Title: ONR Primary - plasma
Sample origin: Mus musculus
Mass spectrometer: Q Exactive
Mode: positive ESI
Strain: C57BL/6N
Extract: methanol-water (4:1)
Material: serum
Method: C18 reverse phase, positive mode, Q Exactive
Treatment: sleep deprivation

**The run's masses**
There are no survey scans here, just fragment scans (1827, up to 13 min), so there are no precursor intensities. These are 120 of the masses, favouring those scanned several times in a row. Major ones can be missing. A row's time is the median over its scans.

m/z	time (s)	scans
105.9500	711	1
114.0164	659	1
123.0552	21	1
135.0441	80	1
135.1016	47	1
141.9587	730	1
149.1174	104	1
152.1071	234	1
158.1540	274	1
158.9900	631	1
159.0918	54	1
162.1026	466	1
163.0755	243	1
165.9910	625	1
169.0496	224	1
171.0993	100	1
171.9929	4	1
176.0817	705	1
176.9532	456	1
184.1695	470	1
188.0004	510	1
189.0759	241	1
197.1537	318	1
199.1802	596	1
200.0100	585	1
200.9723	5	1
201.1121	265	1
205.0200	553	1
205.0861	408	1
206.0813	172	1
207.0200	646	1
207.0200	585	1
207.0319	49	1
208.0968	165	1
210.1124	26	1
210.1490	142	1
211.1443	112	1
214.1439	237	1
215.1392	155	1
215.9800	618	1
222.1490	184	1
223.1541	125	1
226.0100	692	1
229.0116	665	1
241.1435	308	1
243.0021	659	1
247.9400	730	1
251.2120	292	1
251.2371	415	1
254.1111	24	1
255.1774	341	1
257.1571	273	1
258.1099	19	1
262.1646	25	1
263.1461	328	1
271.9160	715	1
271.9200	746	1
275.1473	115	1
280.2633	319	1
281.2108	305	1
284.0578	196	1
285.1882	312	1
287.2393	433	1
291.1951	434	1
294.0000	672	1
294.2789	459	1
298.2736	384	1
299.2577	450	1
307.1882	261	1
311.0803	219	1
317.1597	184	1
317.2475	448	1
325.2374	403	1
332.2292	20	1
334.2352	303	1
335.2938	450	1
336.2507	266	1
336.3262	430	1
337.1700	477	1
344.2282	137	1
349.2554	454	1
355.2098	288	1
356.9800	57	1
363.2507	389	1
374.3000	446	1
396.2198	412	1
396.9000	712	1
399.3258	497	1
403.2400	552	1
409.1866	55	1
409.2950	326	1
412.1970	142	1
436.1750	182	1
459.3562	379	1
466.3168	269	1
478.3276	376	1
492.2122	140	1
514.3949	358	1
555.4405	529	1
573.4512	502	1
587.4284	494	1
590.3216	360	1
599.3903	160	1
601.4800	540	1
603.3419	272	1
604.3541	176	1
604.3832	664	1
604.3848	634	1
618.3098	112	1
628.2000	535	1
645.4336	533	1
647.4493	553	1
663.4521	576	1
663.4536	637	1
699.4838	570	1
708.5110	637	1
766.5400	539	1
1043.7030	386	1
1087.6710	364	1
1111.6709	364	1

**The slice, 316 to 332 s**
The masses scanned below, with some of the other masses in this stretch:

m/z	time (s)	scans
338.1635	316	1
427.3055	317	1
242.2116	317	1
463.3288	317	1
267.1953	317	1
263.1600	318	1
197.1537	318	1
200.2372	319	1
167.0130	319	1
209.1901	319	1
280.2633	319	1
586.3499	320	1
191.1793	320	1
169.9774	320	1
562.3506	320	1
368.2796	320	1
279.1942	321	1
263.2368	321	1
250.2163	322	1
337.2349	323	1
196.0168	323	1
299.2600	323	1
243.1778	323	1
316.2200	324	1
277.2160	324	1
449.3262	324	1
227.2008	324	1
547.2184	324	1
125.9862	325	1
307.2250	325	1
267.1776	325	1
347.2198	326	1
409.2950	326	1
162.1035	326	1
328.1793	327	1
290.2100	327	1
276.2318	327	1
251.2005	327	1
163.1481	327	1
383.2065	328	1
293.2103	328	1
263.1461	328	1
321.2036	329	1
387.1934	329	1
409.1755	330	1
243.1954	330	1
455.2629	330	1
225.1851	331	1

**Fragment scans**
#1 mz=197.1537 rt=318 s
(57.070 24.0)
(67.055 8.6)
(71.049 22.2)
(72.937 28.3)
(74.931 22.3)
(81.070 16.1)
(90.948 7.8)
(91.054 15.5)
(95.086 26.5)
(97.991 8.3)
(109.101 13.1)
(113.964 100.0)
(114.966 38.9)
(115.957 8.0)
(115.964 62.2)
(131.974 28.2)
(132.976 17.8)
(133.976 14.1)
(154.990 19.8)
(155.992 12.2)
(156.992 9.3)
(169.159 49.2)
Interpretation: Best ion formula, uncertain: C12H21O2+. Much of the strong signal is not assigned to this ion.

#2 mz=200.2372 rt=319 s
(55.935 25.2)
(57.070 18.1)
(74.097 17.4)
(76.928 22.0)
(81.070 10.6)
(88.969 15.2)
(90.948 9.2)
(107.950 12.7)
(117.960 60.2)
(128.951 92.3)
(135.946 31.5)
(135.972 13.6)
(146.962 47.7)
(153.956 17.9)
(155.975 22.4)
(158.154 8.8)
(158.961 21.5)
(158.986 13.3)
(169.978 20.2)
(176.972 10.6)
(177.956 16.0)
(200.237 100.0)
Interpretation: Best ion formula, uncertain: C13H30N+. Much of the strong signal is not assigned to this ion.

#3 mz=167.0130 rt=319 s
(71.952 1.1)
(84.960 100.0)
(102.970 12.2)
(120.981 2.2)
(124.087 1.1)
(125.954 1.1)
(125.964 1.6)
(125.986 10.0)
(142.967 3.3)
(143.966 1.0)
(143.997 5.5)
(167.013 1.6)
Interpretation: Likely inorganic or metal-containing ion.

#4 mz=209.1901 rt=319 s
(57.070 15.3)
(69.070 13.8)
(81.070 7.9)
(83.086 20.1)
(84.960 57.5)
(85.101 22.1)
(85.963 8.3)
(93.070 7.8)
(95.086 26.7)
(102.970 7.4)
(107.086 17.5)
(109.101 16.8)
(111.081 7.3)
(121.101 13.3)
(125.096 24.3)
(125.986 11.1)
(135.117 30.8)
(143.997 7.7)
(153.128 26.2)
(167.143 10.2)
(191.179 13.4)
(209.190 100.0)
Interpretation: Composition C14H25O+; not identified further.
Fragment ions: m/z 209.190 C14H25O+ (precursor); m/z 191.179 C14H23+ (H2O lost); m/z 167.143 C11H19O+ (C3H6 lost); m/z 153.128 C10H17O+ (C4H8 lost); m/z 135.117 C10H15+ (C4H10O lost); m/z 125.096 C8H13O+ (C6H12 lost); m/z 121.101 C9H13+ (C5H12O lost); m/z 111.081 C7H11O+ (C7H14 lost); m/z 109.101 C8H13+; m/z 107.086 C8H11+; m/z 95.086 C7H11+; m/z 93.070 C7H9+; m/z 85.101 C6H13+; m/z 83.086 C6H11+; m/z 81.070 C6H9+; m/z 69.070 C5H9+; m/z 57.070 C4H9+

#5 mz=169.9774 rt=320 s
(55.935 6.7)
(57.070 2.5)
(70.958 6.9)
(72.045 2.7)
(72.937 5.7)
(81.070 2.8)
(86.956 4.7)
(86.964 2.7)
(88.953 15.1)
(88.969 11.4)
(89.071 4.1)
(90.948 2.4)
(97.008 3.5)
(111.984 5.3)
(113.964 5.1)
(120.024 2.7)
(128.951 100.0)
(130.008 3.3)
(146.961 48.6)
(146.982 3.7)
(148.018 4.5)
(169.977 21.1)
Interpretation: Likely inorganic or metal-containing ion.

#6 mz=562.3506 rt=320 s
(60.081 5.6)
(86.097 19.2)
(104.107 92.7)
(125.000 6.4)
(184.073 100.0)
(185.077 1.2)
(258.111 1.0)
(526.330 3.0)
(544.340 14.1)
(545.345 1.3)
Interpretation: Probably PC 20:2, C28H52NO8P, as [M+H]+.
Fragment ions: m/z 544.340 C28H51NO7P+ (H2O lost); m/z 184.073 C5H15NO4P+; m/z 125.000 C2H6O4P+; m/z 104.107 C5H14NO+; m/z 86.097 C5H12N+; m/z 60.081 C3H10N+

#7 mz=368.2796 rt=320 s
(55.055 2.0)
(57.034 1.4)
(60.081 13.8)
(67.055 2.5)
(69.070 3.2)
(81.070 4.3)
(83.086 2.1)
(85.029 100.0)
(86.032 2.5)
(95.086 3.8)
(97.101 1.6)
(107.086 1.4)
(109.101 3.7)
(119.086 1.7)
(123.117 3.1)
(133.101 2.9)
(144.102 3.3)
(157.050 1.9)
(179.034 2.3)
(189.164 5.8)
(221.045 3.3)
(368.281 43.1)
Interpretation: Level 3: CAR 14:2 | C21H37NO4 | [M+H]+.
Fragment ions: m/z 368.281 C21H38NO4+ (precursor); m/z 189.164 C14H21+; m/z 85.029 C4H5O2+; m/z 81.070 C6H9+; m/z 60.081 C3H10N+

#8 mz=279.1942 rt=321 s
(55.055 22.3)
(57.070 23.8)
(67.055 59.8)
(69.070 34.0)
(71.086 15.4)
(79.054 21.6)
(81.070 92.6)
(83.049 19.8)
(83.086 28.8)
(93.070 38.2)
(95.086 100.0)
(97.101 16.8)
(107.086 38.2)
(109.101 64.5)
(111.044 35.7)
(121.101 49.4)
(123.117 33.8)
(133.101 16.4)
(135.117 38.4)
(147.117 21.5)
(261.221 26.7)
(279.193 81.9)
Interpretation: Composition C17H27O3+; not identified further.
Fragment ions: m/z 279.193 C17H27O3+ (precursor); m/z 147.117 C11H15+; m/z 135.117 C10H15+; m/z 133.101 C10H13+; m/z 123.117 C9H15+; m/z 121.101 C9H13+; m/z 111.044 C6H7O2+; m/z 109.101 C8H13+; m/z 107.086 C8H11+; m/z 97.101 C7H13+; m/z 95.086 C7H11+; m/z 93.070 C7H9+; m/z 83.086 C6H11+; m/z 83.049 C5H7O+; m/z 81.070 C6H9+; m/z 79.054 C6H7+; m/z 71.086 C5H11+; m/z 69.070 C5H9+; m/z 67.055 C5H7+; m/z 57.070 C4H9+; m/z 55.055 C4H7+

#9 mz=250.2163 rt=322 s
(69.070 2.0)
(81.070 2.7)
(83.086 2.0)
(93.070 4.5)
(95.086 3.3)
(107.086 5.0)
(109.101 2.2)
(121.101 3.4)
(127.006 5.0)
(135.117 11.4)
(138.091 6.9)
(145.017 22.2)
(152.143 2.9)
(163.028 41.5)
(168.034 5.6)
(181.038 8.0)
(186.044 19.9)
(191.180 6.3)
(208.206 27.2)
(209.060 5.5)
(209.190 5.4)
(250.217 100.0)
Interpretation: Composition C16H28NO+; not identified further. This ion alone may not settle the call.

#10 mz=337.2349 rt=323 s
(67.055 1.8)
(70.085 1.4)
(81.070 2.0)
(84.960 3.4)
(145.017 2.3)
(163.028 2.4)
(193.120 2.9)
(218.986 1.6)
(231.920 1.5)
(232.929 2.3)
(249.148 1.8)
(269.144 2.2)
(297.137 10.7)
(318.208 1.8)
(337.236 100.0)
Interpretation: Best ion formula, uncertain: C18H34NaO4+. A better scan would help confirm this.

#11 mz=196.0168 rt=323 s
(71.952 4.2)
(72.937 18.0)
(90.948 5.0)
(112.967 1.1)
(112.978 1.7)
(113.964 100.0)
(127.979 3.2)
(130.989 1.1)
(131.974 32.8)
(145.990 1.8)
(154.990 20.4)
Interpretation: Likely inorganic or metal-containing ion.

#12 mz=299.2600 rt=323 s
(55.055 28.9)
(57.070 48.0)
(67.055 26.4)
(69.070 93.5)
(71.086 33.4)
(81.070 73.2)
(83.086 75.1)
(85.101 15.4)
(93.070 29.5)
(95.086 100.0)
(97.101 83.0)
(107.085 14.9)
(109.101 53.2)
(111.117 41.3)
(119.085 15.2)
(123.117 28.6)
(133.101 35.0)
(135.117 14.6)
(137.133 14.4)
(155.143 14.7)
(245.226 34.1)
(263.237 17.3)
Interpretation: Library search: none. No confident formula. Small ions: 137.133 C10H17+, 123.117 C9H15+, 111.117 C8H15+, 109.101 C8H13+, 97.101 C7H13+, 95.086 C7H11+, 93.070 C7H9+, 85.101 C6H13+, 83.086 C6H11+, 81.070 C6H9+, 71.086 C5H11+, 69.070 C5H9+, 67.055 C5H7+, 57.070 C4H9+, 55.055 C4H7+.

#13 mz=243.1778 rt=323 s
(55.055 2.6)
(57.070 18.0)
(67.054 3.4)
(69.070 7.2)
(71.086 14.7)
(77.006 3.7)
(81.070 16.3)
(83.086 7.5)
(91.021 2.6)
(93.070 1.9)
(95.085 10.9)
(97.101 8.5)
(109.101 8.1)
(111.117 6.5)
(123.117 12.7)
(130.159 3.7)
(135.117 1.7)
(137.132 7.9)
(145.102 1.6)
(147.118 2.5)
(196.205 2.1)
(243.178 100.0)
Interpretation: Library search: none. No confident formula. Small ions: 137.132 C10H17+, 123.117 C9H15+, 111.117 C8H15+, 109.101 C8H13+, 97.101 C7H13+, 95.085 C7H11+, 83.086 C6H11+, 81.070 C6H9+, 71.086 C5H11+, 69.070 C5H9+, 67.054 C5H7+, 57.070 C4H9+, 55.055 C4H7+.

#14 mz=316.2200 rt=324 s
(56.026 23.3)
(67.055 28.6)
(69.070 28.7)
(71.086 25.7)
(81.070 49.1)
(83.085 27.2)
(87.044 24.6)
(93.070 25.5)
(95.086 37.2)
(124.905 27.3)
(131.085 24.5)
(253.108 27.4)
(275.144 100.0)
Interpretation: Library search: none. No confident formula. Small ions: 95.086 C7H11+, 93.070 C7H9+, 87.044 C4H7O2+, 83.085 C6H11+, 81.070 C6H9+, 71.086 C5H11+, 69.070 C5H9+, 67.055 C5H7+.

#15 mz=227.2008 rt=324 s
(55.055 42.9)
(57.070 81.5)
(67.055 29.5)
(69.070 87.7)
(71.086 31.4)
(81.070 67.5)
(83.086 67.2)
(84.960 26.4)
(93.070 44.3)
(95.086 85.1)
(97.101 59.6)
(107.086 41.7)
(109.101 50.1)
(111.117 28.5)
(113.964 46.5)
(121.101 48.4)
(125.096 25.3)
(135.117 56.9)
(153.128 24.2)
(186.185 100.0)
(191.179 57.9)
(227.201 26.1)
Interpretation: Composition C14H27O2+; not identified further.
Fragment ions: m/z 227.201 C14H27O2+ (precursor); m/z 191.179 C14H23+ (2 H2O lost); m/z 153.128 C10H17O+ (C4H10O lost); m/z 125.096 C8H13O+; m/z 121.101 C9H13+; m/z 111.117 C8H15+; m/z 109.101 C8H13+; m/z 107.086 C8H11+; m/z 97.101 C7H13+; m/z 95.086 C7H11+; m/z 93.070 C7H9+; m/z 83.086 C6H11+; m/z 81.070 C6H9+; m/z 71.086 C5H11+; m/z 69.070 C5H9+; m/z 67.055 C5H7+; m/z 57.070 C4H9+; m/z 55.055 C4H7+

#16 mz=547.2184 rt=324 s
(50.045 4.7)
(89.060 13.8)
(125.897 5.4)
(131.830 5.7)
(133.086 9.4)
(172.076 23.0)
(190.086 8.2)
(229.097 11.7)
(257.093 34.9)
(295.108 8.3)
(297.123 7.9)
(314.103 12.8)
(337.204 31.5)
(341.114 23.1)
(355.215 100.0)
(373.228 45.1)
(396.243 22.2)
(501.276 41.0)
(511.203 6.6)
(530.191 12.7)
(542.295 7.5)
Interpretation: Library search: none. No confident formula. Losses from the precursor: NH3 to 530.191. Small ions: 133.086 C6H13O3+, 89.060 C4H9O2+.

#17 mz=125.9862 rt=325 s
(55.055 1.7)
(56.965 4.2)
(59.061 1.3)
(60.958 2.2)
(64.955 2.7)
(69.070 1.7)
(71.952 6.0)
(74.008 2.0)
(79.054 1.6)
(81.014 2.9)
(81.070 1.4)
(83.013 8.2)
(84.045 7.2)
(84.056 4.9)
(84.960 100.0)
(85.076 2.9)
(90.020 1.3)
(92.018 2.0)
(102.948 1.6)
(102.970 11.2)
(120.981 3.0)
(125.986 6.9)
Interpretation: Likely calcium adduct ion: CaC3H4NO2+.

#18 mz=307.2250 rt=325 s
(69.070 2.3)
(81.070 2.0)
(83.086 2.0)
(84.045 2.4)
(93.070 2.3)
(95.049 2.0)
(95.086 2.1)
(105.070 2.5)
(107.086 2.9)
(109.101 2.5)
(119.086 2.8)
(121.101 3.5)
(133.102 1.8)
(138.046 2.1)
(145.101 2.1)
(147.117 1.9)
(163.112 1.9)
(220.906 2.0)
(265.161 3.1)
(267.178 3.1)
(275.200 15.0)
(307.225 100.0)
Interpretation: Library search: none. No confident formula. Small ions: 163.112 C11H15O+, 147.117 C11H15+, 145.101 C11H13+, 121.101 C9H13+, 119.086 C9H11+, 109.101 C8H13+, 107.086 C8H11+, 105.070 C8H9+, 95.086 C7H11+, 95.049 C6H7O+, 93.070 C7H9+, 84.045 C4H6NO+, 83.086 C6H11+, 81.070 C6H9+, 69.070 C5H9+. Possible markers: 84.045 (glutamate or glutamine fragment).

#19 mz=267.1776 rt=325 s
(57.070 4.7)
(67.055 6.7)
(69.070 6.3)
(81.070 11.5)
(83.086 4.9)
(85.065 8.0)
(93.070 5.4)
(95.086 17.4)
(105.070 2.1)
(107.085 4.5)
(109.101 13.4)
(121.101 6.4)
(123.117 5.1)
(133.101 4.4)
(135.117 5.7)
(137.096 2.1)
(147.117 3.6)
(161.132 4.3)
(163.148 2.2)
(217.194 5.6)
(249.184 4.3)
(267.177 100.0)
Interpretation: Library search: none. Formula candidates: C16H27OS+ 0.48. Small ions: 163.148 C12H19+, 161.132 C12H17+, 147.117 C11H15+, 135.117 C10H15+, 133.101 C10H13+, 123.117 C9H15+, 121.101 C9H13+, 109.101 C8H13+, 107.085 C8H11+, 105.070 C8H9+, 95.086 C7H11+, 93.070 C7H9+, 85.065 C5H9O+, 83.086 C6H11+, 81.070 C6H9+, 69.070 C5H9+, 67.055 C5H7+, 57.070 C4H9+.

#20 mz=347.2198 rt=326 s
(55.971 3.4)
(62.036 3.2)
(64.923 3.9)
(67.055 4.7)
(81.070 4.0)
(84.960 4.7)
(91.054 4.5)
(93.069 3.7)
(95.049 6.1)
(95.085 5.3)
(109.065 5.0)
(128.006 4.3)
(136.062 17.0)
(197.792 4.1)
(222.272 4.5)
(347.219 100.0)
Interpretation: Best ion formula, uncertain: C19H32NaO4+. This ion alone may not settle the call.

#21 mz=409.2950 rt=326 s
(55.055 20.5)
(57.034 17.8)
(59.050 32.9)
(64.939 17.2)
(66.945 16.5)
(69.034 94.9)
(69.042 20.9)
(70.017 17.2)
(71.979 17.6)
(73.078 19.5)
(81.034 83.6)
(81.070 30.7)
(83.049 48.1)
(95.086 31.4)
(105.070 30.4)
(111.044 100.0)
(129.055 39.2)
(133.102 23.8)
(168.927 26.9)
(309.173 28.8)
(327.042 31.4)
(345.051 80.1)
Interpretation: Best ion formula, uncertain: C24H41O5+.
Fragment ions: m/z 133.102 C10H13+; m/z 129.055 C6H9O3+; m/z 111.044 C6H7O2+; m/z 105.070 C8H9+; m/z 95.086 C7H11+; m/z 83.049 C5H7O+; m/z 81.070 C6H9+; m/z 81.034 C5H5O+; m/z 69.034 C4H5O+; m/z 59.050 C3H7O+; m/z 57.034 C3H5O+; m/z 55.055 C4H7+

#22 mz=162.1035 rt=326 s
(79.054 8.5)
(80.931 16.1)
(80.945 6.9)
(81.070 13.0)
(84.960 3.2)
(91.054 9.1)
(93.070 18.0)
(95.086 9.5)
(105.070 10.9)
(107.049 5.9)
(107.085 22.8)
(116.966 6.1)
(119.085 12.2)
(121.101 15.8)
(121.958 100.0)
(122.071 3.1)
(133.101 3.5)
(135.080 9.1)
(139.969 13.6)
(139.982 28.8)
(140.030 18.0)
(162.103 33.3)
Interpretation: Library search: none. No confident formula. Small ions: 135.080 C9H11O+, 121.101 C9H13+, 119.085 C9H11+, 107.085 C8H11+, 107.049 C7H7O+, 105.070 C8H9+, 95.086 C7H11+, 93.070 C7H9+, 91.054 C7H7+, 81.070 C6H9+, 79.054 C6H7+.

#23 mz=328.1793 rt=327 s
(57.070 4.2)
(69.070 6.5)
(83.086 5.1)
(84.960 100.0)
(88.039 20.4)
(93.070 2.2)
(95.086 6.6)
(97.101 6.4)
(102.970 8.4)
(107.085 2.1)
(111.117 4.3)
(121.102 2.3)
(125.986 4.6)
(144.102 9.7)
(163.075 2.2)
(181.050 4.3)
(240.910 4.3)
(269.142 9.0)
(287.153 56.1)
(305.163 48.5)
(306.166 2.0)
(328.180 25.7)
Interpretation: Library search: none. No confident formula. Small ions: 144.102 C7H14NO2+, 97.101 C7H13+, 95.086 C7H11+, 88.039 C3H6NO2+, 83.086 C6H11+, 69.070 C5H9+.

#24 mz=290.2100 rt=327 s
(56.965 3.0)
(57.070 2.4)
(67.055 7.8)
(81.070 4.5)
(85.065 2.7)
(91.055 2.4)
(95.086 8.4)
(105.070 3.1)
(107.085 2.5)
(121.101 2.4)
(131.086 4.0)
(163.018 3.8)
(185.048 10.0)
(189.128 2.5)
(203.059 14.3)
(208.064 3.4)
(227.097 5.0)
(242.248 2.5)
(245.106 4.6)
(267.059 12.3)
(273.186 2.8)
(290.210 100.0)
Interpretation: Best ion formula, uncertain: C16H29NNaO2+. This ion alone may not settle the call.

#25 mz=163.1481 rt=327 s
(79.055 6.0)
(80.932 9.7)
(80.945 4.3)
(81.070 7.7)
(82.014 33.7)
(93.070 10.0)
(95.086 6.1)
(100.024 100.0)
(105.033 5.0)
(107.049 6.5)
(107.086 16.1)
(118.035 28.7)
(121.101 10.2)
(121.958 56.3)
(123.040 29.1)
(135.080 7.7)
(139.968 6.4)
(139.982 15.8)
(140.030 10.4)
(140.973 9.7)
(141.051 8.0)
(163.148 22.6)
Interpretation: Best ion formula, uncertain: C12H19+. May be an in-source fragment. Much of the strong signal is not assigned to this ion.

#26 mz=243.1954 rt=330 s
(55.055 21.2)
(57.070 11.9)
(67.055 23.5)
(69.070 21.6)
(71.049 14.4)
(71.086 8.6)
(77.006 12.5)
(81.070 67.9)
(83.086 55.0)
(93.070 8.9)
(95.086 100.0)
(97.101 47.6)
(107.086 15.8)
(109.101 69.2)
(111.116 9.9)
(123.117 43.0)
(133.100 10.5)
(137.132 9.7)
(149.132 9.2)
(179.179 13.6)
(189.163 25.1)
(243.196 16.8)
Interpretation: Likely formula C14H26O3 ([M+H]+, ion C14H27O3+). Likely class: Fatty Acyls.
Structure candidates for C14H26O3 [M+H]+, most likely first: 13-keto myristic acid, CC(=O)CCCCCCCCCCCC(=O)O 12%; something else 88%
Fragment ions: m/z 243.196 C14H27O3+ (precursor); m/z 189.163 C14H21+ (3 H2O lost); m/z 179.179 C13H23+ (CH2O2 + H2O lost); m/z 149.132 C11H17+; m/z 137.132 C10H17+; m/z 133.100 C10H13+; m/z 123.117 C9H15+; m/z 111.116 C8H15+; m/z 109.101 C8H13+; m/z 107.086 C8H11+; m/z 97.101 C7H13+; m/z 95.086 C7H11+; m/z 93.070 C7H9+; m/z 83.086 C6H11+; m/z 81.070 C6H9+; m/z 71.086 C5H11+; m/z 71.049 C4H7O+; m/z 69.070 C5H9+; m/z 67.055 C5H7+; m/z 57.070 C4H9+; m/z 55.055 C4H7+

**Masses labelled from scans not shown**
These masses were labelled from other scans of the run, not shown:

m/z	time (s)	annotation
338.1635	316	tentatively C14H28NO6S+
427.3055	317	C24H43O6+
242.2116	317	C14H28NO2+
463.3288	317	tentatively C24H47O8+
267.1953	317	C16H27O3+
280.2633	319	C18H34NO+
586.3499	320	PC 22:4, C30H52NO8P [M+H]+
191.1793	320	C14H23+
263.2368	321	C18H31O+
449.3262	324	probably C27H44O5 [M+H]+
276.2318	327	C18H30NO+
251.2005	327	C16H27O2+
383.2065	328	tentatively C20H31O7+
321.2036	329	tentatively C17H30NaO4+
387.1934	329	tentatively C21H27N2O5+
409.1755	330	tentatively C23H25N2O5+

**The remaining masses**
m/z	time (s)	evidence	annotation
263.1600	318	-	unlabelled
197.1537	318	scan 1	tentatively C12H21O2+ (the spectrum may be mixed)
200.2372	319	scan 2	tentatively C13H30N+ (the spectrum may be mixed)
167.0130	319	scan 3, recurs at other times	probably an inorganic or metal-containing ion (perhaps background, or a peak's tail)
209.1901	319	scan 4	C14H25O+
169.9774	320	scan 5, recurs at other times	probably an inorganic or metal-containing ion (perhaps background, or a peak's tail)
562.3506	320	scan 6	likely PC 20:2, C28H52NO8P [M+H]+
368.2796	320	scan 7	CAR 14:2, C21H37NO4 [M+H]+
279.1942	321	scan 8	C17H27O3+
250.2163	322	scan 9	probably C16H28NO+
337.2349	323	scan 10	tentatively C18H34NaO4+
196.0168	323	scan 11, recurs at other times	probably an inorganic or metal-containing ion (perhaps background, or a peak's tail)
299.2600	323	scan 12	unlabelled
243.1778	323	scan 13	unlabelled
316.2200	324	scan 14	unlabelled
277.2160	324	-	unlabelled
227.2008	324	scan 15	C14H27O2+
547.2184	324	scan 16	unlabelled
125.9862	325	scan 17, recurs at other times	probably a calcium adduct ion (perhaps background, or a peak's tail)
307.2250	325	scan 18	unlabelled
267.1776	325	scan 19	unlabelled
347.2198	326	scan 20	tentatively C19H32NaO4+
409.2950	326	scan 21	tentatively C24H41O5+
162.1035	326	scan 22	unlabelled
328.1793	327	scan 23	unlabelled
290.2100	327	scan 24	tentatively C16H29NNaO2+
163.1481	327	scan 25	tentatively C12H19+ (the spectrum may be mixed)
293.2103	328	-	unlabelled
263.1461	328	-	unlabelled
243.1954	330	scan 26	probably C14H26O3 [M+H]+
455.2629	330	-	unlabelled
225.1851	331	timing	probably [M+H-H2O]+ of the molecule that gives 243.1954 (C14H26O3)

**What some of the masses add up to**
- At 330 s, 2 masses probably come from one molecule, C14H26O3: 243.1954 [M+H]+ and 225.1851 [M+H-H2O]+.